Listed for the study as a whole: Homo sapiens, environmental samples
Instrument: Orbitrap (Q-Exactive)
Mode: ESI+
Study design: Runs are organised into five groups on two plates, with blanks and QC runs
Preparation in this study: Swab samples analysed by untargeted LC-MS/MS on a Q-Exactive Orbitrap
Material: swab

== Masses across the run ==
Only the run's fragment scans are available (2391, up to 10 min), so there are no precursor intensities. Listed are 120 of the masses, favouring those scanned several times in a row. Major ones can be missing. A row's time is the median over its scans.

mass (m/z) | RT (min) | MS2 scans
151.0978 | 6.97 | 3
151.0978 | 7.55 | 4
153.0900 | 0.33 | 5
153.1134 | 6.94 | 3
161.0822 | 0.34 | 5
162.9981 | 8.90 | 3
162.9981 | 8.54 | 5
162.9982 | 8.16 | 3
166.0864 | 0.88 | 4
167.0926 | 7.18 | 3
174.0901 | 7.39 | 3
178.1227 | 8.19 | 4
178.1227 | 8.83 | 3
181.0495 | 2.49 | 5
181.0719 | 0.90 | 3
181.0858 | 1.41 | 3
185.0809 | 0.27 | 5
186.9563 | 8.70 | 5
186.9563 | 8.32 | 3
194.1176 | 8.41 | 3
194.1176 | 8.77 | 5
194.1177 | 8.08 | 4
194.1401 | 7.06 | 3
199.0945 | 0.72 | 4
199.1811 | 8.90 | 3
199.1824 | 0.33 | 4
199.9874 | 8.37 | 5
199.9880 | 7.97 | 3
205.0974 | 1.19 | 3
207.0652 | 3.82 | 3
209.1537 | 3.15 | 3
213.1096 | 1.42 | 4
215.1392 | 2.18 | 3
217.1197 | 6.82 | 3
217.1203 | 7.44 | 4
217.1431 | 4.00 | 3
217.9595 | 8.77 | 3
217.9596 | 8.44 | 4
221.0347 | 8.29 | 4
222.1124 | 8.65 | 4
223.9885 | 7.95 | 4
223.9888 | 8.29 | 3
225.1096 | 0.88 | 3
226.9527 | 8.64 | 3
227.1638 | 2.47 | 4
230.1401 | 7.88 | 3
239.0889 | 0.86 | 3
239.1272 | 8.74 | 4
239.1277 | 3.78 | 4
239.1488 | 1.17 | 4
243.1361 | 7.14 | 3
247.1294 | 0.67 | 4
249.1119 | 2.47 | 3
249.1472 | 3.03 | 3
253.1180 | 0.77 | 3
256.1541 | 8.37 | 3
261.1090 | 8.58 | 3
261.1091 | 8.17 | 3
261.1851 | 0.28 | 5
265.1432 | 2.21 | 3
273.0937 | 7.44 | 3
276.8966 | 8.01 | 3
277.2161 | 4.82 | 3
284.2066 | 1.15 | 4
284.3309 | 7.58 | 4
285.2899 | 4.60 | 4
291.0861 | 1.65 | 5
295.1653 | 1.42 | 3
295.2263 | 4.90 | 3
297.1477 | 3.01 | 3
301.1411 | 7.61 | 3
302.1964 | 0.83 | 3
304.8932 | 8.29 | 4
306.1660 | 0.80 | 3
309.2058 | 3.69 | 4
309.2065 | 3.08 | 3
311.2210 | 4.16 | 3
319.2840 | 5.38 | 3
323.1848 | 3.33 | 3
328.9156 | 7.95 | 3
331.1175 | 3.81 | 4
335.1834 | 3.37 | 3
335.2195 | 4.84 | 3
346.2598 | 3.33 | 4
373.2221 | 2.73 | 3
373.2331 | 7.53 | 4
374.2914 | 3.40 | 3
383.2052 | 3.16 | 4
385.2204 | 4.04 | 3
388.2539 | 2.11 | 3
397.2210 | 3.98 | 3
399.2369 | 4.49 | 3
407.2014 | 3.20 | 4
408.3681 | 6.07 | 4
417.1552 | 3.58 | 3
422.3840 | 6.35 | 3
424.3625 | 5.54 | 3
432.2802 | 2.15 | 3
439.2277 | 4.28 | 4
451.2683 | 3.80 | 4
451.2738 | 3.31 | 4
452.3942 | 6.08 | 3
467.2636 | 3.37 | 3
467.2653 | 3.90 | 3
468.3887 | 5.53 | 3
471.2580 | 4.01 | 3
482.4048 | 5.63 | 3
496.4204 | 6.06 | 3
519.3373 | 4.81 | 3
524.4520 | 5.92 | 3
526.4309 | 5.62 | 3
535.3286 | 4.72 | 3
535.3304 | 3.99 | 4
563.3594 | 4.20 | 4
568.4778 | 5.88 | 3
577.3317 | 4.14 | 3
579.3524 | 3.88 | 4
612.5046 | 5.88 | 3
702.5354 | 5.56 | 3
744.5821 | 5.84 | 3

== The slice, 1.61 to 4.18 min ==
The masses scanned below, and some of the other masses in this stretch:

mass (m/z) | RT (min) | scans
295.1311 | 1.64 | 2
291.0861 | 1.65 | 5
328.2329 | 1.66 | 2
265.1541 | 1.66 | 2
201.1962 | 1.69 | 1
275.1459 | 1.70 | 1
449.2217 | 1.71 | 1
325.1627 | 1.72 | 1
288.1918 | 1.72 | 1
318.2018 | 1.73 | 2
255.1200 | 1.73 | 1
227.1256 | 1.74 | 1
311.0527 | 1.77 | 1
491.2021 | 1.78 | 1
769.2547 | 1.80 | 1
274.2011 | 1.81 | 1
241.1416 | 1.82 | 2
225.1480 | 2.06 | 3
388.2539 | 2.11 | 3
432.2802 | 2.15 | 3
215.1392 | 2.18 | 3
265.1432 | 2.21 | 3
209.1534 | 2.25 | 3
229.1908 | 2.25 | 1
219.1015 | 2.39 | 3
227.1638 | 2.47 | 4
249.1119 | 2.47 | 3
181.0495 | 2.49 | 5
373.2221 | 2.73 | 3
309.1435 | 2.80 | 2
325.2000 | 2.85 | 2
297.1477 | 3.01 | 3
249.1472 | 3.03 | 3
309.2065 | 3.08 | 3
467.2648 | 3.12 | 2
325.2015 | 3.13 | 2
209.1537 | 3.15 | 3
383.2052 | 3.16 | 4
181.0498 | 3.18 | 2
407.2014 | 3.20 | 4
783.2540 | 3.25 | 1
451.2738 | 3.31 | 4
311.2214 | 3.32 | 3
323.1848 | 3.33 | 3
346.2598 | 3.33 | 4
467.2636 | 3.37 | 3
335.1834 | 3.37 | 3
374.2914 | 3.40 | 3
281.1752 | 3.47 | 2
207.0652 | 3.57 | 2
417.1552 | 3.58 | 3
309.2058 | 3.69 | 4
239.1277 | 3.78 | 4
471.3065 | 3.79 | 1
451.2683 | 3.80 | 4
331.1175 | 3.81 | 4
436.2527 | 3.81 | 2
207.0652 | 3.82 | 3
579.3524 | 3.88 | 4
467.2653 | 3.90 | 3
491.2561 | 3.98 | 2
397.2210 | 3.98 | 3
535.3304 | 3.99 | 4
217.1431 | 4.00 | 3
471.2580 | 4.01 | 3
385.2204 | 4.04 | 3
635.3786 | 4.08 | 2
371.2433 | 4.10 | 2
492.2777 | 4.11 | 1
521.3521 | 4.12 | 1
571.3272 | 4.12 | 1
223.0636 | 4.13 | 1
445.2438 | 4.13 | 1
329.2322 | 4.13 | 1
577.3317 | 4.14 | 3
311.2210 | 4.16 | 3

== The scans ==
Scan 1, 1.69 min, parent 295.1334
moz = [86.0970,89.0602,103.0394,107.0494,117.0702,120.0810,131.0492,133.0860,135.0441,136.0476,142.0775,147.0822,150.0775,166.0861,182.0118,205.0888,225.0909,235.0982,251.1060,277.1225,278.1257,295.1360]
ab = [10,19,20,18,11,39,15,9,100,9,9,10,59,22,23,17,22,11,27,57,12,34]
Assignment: Mass differences fit H2O to 277.1225. By mass alone: 120.0810 C8H10N+, 117.0702 C9H9+, 107.0494 C7H7O+, 103.0394 C4H7O3+, 89.0602 C4H9O2+, 86.0970 C5H12N+. Possible markers: 120.0810 (phenylalanine immonium), 89.0602 (polyethylene glycol unit).

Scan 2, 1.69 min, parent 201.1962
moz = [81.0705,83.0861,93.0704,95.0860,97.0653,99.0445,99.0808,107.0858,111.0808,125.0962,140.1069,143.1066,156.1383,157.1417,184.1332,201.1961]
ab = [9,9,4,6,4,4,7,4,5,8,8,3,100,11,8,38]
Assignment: Likely formula C11H24N2O ([M+H]+, ion C11H25N2O+).
Ranked candidates for C11H24N2O [M+H]+:
  N-[3-(dimethylamino)propyl]hexanamide, CCCCCC(=O)NCCCN(C)C: 15%
  not listed: 85%
Peaks:
  81.0705 C6H9+
  83.0861 C6H11+
  93.0704 C7H9+
  95.0860 C7H11+
  97.0653 C6H9O+
  99.0808 C6H11O+
  156.1383 C9H18NO+
  201.1961 precursor

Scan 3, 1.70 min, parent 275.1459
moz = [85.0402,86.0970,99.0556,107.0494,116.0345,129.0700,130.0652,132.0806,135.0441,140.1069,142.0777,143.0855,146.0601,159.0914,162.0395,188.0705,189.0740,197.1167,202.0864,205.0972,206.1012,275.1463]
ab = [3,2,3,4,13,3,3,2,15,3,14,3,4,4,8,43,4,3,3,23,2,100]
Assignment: The ion is C11H24NaO6+. This ion alone may not settle the call.

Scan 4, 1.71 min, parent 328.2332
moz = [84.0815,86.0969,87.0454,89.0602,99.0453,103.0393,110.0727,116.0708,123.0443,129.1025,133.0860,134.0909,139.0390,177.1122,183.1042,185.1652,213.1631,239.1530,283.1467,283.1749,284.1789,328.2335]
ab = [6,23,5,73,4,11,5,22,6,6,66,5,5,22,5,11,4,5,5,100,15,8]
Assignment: Ion formula probably C14H34NO7+.
Peaks:
  89.0602 C4H9O2+
  103.0393 C4H7O3+
  123.0443 C7H7O2+
  133.0860 C6H13O3+
  139.0390 C7H7O3+
  177.1122 C8H17O4+
  283.1749 C12H27O7+
  328.2335 precursor

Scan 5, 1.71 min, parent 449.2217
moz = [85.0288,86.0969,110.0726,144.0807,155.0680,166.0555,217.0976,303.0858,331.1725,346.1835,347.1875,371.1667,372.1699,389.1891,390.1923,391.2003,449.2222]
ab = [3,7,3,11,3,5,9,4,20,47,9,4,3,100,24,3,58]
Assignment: By mass alone: 144.0807 C10H10N+, 86.0969 C5H12N+.

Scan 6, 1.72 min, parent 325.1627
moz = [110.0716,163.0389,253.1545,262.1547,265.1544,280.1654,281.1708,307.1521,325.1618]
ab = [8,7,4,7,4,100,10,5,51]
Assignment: Likely formula C15H26O6 ([M+Na]+, ion C15H26NaO6+). This scan alone may not settle the call.
Peaks:
  163.0389 C9H7O3+
  307.1521 C15H24NaO5+
  325.1618 precursor

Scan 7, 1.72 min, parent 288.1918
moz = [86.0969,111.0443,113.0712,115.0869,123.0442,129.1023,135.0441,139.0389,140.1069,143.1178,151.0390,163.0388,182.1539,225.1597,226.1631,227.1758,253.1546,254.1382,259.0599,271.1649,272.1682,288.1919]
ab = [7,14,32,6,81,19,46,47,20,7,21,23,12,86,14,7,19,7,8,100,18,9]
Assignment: Likely formula C13H25N3O4 ([M+H]+, ion C13H26N3O4+). Class: Carboxylic acids and derivatives.
Ranked candidates for C13H25N3O4 [M+H]+:
  Citrulline-C7:0, CCCCCCC(=O)NC(CCCNC(N)=O)C(=O)O (in silico): 10%
  not listed: 90%
Peaks:
  86.0969 C5H12N+
  111.0443 C6H7O2+
  113.0712 C5H9N2O+
  115.0869 C5H11N2O+
  123.0442 C7H7O2+
  129.1023 C6H13N2O+
  135.0441 C8H7O2+
  139.0389 C7H7O3+
  140.1069 C8H14NO+
  143.1178 C7H15N2O+
  151.0390 C8H7O3+
  182.1539 C11H20NO+
  225.1597 C12H21N2O2+
  227.1758 C12H23N2O2+
  253.1546 C13H21N2O3+
  271.1649 C13H23N2O4+
  288.1919 precursor

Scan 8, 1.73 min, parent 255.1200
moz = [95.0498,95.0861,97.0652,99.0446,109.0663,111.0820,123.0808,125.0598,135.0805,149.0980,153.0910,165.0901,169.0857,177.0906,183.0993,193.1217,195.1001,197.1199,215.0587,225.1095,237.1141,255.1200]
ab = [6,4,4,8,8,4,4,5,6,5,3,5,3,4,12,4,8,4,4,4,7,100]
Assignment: Mass differences fit CH2O to 225.1095, C2H4O2 to 195.1001. By mass alone: 99.0446 C5H7O2+, 97.0652 C6H9O+, 95.0861 C7H11+.

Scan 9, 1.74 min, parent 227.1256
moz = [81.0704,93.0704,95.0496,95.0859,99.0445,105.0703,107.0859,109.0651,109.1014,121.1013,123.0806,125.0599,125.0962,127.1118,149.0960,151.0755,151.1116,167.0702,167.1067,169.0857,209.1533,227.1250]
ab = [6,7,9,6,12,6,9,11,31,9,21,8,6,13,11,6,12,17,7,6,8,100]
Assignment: Unassigned.

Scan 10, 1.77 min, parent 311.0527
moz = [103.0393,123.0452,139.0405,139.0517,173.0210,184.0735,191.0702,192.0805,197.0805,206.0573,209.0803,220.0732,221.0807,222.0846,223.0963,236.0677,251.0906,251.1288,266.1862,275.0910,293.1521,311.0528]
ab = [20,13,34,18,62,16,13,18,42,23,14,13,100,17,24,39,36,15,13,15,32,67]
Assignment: By mass alone: 103.0393 C4H7O3+.

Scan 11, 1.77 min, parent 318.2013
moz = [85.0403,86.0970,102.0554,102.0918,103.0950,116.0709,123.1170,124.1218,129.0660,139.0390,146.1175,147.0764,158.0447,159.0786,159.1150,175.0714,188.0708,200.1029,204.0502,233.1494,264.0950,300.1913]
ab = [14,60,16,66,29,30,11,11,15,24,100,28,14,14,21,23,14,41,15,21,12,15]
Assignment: Likely formula C14H27N3O5 ([M+H]+, ion C14H28N3O5+).
Peaks:
  85.0403 C3H5N2O+
  86.0970 C5H12N+
  102.0554 C4H8NO2+
  102.0918 C5H12NO+
  116.0709 C5H10NO2+
  123.1170 C9H15+
  129.0660 C5H9N2O2+
  139.0390 C7H7O3+
  146.1175 C7H16NO2+
  147.0764 C5H11N2O3+
  158.0447 C6H8NO4+
  159.0786 C9H9N3+•
  175.0714 C6H11N2O4+
  200.1029 C8H14N3O3+
  233.1494 C10H21N2O4+
  300.1913 C14H26N3O4+

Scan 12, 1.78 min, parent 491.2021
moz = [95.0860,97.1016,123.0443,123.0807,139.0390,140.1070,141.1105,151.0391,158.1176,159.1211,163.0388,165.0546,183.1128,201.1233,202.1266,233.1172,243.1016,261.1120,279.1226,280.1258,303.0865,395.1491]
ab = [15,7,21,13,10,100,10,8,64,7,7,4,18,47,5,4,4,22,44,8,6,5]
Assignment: Likely formula C24H30N2O9 ([M+H]+, ion C24H31N2O9+).
Peaks:
  95.0860 C7H11+
  97.1016 C7H13+
  123.0443 C7H7O2+
  139.0390 C7H7O3+
  140.1070 C8H14NO+
  151.0391 C8H7O3+
  158.1176 C8H16NO2+
  163.0388 C9H7O3+
  165.0546 C9H9O3+
  183.1128 C9H15N2O2+
  201.1233 C9H17N2O3+
  233.1172 C14H17O3+
  243.1016 C15H15O3+
  261.1120 C15H17O4+
  279.1226 C15H19O5+
  303.0865 C16H15O6+
  395.1491 C23H23O6+

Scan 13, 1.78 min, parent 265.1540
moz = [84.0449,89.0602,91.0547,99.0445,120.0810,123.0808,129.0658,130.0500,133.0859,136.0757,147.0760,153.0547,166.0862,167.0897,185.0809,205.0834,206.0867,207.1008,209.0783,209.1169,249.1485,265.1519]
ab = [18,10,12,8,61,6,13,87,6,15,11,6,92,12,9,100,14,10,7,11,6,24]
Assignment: Ion formula probably C14H21N2O3+. This scan alone may not settle the call.
Peaks:
  84.0449 C4H6NO+
  91.0547 C7H7+
  99.0445 C5H7O2+
  120.0810 C8H10N+
  129.0658 C5H9N2O2+
  130.0500 C5H8NO3+
  136.0757 C8H10NO+
  147.0760 C5H11N2O3+
  153.0547 C8H9O3+
  166.0862 C9H12NO2+
  207.1008 C12H15O3+
  209.1169 C12H17O3+
  265.1519 precursor

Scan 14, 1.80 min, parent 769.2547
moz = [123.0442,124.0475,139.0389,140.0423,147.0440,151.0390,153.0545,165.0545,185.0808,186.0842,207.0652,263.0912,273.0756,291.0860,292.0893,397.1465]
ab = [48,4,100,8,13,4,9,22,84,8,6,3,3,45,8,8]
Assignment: Ion formula probably C35H45O19+.
Peaks:
  123.0442 C7H7O2+
  139.0389 C7H7O3+
  147.0440 C9H7O2+
  153.0545 C8H9O3+
  165.0545 C9H9O3+
  185.0808 C9H13O4+
  207.0652 C11H11O4+
  291.0860 C15H15O6+

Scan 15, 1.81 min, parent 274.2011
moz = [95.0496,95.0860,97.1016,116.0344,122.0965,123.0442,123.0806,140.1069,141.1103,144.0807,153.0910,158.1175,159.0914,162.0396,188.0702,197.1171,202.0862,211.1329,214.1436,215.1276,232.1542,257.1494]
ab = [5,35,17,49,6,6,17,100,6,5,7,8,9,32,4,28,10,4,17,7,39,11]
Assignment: Ion formula probably C14H28NO4+. This scan alone may not settle the call.
Peaks:
  95.0496 C6H7O+
  95.0860 C7H11+
  97.1016 C7H13+
  116.0344 C4H6NO3+
  122.0965 C8H12N+
  123.0442 C7H7O2+
  140.1069 C8H14NO+
  144.0807 C10H10N+
  158.1175 C8H16NO2+
  197.1171 C11H17O3+
  211.1329 C12H19O3+
  214.1436 C11H20NO3+
  215.1276 C11H19O4+
  232.1542 C11H22NO4+

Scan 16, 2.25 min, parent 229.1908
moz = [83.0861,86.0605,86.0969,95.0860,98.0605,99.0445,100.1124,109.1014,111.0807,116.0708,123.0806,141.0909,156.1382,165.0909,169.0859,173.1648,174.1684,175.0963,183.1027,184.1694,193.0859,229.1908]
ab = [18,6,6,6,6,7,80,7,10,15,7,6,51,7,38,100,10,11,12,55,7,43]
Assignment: Tentatively N-[6-(propanoylamino)hexyl]propanamide, CCC(=O)NCCCCCCNC(=O)CC (C12H24N2O2, [M+H]+). Class: Carboxylic acids and derivatives.
Ranked candidates for C12H24N2O2 [M+H]+:
  N-[6-(propanoylamino)hexyl]propanamide, CCC(=O)NCCCCCCNC(=O)CC: 50%
  not listed: 50%
Peaks:
  83.0861 C6H11+
  86.0605 C4H8NO+
  86.0969 C5H12N+
  95.0860 C7H11+
  98.0605 C5H8NO+
  99.0445 C5H7O2+
  100.1124 C6H14N+
  109.1014 C8H13+
  111.0807 C7H11O+
  116.0708 C5H10NO2+
  141.0909 C8H13O2+
  156.1382 C9H18NO+
  173.1648 C9H21N2O+
  184.1694 C11H22NO+
  229.1908 precursor

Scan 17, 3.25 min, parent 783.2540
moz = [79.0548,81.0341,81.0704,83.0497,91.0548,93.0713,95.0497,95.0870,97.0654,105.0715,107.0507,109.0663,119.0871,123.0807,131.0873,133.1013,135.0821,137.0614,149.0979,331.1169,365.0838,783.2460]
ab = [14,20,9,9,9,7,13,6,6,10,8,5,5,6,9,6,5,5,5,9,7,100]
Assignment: By mass alone: 133.1013 C10H13+, 97.0654 C6H9O+, 95.0497 C6H7O+, 91.0548 C7H7+, 83.0497 C5H7O+, 81.0704 C6H9+, 81.0341 C5H5O+, 79.0548 C6H7+. Possible markers: 91.0548 (benzyl or tropylium).

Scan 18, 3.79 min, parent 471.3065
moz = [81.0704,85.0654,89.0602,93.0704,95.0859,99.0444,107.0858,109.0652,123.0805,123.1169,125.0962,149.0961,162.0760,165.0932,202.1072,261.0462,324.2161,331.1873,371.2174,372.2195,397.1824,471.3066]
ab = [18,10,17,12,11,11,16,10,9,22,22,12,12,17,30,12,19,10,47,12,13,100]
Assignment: Ion formula probably C24H43N2O7+. This scan alone may not settle the call.
Peaks:
  81.0704 C6H9+
  85.0654 C5H9O+
  93.0704 C7H9+
  95.0859 C7H11+
  99.0444 C5H7O2+
  107.0858 C8H11+
  109.0652 C7H9O+
  123.1169 C9H15+
  125.0962 C8H13O+
  149.0961 C10H13O+
  162.0760 C6H12NO4+
  202.1072 C9H16NO4+
  324.2161 C18H30NO4+
  331.1873 C15H27N2O6+
  371.2174 C18H31N2O6+
  471.3066 precursor

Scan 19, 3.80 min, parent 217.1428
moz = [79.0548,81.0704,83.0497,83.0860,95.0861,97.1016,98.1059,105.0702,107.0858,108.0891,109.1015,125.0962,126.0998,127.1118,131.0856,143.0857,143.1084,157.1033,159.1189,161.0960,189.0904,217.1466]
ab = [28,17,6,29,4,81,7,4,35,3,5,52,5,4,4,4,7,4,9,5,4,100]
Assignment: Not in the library, but it fragments like Azelaic acid (O=C(O)CCCCCCCC(=O)O) offset by +28.0313 = +C2H4. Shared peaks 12, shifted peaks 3. That gives C11H20O4 ([M+H]+). The formula is firmer than the structure.
Peaks:
  79.0548 C6H7+
  81.0704 C6H9+
  83.0497 C5H7O+
  83.0860 C6H11+
  95.0861 C7H11+
  97.1016 C7H13+
  107.0858 C8H11+
  109.1015 C8H13+
  125.0962 C8H13O+

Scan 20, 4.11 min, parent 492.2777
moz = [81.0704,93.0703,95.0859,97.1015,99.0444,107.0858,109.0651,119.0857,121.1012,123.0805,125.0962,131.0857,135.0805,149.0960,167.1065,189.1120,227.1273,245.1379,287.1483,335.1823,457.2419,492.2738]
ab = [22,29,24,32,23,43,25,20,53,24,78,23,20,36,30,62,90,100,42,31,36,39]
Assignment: Mass differences fit H2O + NH3 to 457.2419. By mass alone: 131.0857 C10H11+, 121.1012 C9H13+, 119.0857 C9H11+, 109.0651 C7H9O+, 107.0858 C8H11+, 99.0444 C5H7O2+, 97.1015 C7H13+, 95.0859 C7H11+, 93.0703 C7H9+, 81.0704 C6H9+. Tentative formulas, best first: C23H42NO10+, score 0.16.

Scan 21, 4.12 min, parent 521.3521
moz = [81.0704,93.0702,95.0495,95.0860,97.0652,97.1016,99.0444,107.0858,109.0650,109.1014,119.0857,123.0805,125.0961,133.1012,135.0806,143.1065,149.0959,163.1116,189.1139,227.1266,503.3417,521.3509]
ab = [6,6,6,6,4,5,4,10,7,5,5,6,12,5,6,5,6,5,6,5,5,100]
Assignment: Mass differences fit H2O to 503.3417. By mass alone: 133.1012 C10H13+, 119.0857 C9H11+, 109.1014 C8H13+, 109.0650 C7H9O+, 107.0858 C8H11+, 99.0444 C5H7O2+, 97.1016 C7H13+, 97.0652 C6H9O+, 95.0860 C7H11+, 95.0495 C6H7O+, 93.0702 C7H9+, 81.0704 C6H9+.

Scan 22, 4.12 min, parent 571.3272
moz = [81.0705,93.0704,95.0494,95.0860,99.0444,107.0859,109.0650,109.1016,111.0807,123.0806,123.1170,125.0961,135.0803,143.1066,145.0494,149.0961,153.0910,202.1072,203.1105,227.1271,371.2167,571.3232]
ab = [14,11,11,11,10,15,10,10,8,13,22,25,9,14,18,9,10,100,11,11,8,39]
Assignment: By mass alone: 123.1170 C9H15+, 111.0807 C7H11O+, 109.1016 C8H13+, 109.0650 C7H9O+, 107.0859 C8H11+, 99.0444 C5H7O2+, 95.0860 C7H11+, 95.0494 C6H7O+, 93.0704 C7H9+, 81.0705 C6H9+.

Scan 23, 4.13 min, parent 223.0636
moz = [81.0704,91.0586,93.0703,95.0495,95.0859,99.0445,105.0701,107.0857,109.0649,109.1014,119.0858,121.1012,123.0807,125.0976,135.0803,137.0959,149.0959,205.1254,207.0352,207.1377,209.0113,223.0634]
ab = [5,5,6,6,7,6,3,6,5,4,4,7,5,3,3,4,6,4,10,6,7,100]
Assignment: By mass alone: 119.0858 C9H11+, 109.0649 C7H9O+, 107.0857 C8H11+, 105.0701 C8H9+, 99.0445 C5H7O2+, 95.0859 C7H11+, 95.0495 C6H7O+, 93.0703 C7H9+, 81.0704 C6H9+.

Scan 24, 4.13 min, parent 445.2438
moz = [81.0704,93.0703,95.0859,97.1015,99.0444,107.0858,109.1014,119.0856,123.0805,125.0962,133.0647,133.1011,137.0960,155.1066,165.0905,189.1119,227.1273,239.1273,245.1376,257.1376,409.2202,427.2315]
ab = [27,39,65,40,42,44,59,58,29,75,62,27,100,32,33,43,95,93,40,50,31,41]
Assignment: The ion is C22H37O9+.
Peaks:
  81.0704 C6H9+
  93.0703 C7H9+
  95.0859 C7H11+
  97.1015 C7H13+
  99.0444 C5H7O2+
  107.0858 C8H11+
  109.1014 C8H13+
  119.0856 C9H11+
  125.0962 C8H13O+
  133.0647 C9H9O+
  133.1011 C10H13+
  137.0960 C9H13O+
  155.1066 C9H15O2+
  165.0905 C10H13O2+
  189.1119 C9H17O4+
  227.1273 C12H19O4+
  239.1273 C13H19O4+
  245.1376 C12H21O5+
  257.1376 C13H21O5+
  409.2202 C22H33O7+
  427.2315 C22H35O8+

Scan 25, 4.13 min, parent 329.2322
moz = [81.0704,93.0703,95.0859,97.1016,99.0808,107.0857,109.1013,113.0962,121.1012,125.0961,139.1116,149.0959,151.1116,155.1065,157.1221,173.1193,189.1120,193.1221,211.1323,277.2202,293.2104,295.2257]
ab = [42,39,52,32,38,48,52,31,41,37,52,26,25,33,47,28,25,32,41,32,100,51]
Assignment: Likely formula C18H32O5 ([M+H]+, ion C18H33O5+).
Peaks:
  81.0704 C6H9+
  93.0703 C7H9+
  95.0859 C7H11+
  97.1016 C7H13+
  99.0808 C6H11O+
  107.0857 C8H11+
  109.1013 C8H13+
  113.0962 C7H13O+
  121.1012 C9H13+
  125.0961 C8H13O+
  139.1116 C9H15O+
  149.0959 C10H13O+
  151.1116 C10H15O+
  155.1065 C9H15O2+
  157.1221 C9H17O2+
  189.1120 C9H17O4+
  211.1323 C12H19O3+
  293.2104 C18H29O3+

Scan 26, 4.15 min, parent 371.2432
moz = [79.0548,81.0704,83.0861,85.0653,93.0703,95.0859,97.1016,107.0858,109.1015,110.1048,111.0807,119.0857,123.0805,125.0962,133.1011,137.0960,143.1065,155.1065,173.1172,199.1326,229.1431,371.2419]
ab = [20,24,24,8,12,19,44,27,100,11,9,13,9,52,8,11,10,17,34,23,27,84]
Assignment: Ion formula probably C20H35O6+. This scan alone may not settle the call.
Peaks:
  79.0548 C6H7+
  81.0704 C6H9+
  83.0861 C6H11+
  85.0653 C5H9O+
  93.0703 C7H9+
  95.0859 C7H11+
  97.1016 C7H13+
  107.0858 C8H11+
  109.1015 C8H13+
  111.0807 C7H11O+
  119.0857 C9H11+
  125.0962 C8H13O+
  133.1011 C10H13+
  137.0960 C9H13O+
  143.1065 C8H15O2+
  155.1065 C9H15O2+
  173.1172 C9H17O3+
  199.1326 C11H19O3+
  229.1431 C12H21O4+
  371.2419 precursor

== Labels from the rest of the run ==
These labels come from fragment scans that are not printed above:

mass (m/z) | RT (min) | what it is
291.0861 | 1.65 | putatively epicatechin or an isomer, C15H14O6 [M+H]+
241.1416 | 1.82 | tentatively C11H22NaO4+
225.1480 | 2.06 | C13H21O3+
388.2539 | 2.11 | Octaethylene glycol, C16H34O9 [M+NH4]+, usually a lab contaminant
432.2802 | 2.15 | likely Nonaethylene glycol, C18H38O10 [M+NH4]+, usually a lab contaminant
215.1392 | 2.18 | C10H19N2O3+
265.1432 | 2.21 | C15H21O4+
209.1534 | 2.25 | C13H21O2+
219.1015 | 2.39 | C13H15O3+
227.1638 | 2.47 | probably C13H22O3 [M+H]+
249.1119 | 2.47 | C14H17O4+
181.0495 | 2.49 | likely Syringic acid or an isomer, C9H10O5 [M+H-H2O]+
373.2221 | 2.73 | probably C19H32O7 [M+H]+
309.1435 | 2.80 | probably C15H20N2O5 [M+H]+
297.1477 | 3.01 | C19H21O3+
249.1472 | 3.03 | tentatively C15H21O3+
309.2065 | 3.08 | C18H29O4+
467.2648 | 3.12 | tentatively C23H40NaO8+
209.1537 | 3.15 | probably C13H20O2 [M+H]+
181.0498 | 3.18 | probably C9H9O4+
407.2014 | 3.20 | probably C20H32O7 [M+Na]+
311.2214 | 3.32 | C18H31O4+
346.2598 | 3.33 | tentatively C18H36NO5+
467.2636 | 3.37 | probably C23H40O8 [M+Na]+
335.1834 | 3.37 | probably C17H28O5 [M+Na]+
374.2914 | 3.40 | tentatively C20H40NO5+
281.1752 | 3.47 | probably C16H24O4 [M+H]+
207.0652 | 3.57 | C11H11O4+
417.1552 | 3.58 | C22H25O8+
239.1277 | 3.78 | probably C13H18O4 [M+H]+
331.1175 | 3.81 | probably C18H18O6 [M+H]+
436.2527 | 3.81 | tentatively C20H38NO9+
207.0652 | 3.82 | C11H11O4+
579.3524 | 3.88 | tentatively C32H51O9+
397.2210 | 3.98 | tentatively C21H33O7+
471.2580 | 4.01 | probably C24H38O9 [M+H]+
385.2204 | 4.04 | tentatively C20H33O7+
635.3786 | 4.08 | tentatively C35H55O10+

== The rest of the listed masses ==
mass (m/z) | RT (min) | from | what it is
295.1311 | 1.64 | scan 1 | no label
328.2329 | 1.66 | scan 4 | tentatively C14H34NO7+, in a PEG-type series, so probably a contaminant
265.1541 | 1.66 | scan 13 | tentatively C14H21N2O3+
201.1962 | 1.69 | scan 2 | probably C11H24N2O [M+H]+
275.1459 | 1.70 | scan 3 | probably C11H24NaO6+
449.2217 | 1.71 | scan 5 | no label
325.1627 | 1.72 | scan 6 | probably C15H26O6 [M+Na]+
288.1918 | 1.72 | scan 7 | probably C13H25N3O4 [M+H]+
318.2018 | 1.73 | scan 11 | probably C14H27N3O5 [M+H]+
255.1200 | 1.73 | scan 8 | no label
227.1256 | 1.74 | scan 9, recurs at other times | no label (perhaps background, or a peak's tail)
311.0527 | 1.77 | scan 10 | no label
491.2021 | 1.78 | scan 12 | probably C24H30N2O9 [M+H]+
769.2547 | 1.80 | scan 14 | tentatively C35H45O19+
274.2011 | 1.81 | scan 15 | tentatively C14H28NO4+
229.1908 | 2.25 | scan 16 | tentatively N-[6-(propanoylamino)hexyl]propanamide, C12H24N2O2 [M+H]+
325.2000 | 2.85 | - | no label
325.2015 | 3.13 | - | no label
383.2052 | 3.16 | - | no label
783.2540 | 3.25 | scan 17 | no label
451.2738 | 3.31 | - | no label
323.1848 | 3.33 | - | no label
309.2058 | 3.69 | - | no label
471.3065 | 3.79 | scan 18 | tentatively C24H43N2O7+
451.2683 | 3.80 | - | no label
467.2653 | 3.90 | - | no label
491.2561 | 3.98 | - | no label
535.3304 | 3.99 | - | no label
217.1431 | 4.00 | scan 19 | probably C11H20O4 [M+H]+
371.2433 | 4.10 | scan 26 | tentatively C20H35O6+
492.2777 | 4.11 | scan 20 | no label
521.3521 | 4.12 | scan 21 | no label
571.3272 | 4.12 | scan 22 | no label
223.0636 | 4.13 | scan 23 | no label
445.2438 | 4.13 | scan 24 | C22H37O9+
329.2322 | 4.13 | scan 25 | probably C18H32O5 [M+H]+
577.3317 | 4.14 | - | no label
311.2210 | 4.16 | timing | probably [M+H-H2O]+ of the molecule that gives 329.2322 (C18H32O5)

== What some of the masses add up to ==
- At 4.13 min, 2 masses probably come from one molecule, C18H32O5: 329.2322 [M+H]+ and 311.2210 [M+H-H2O]+.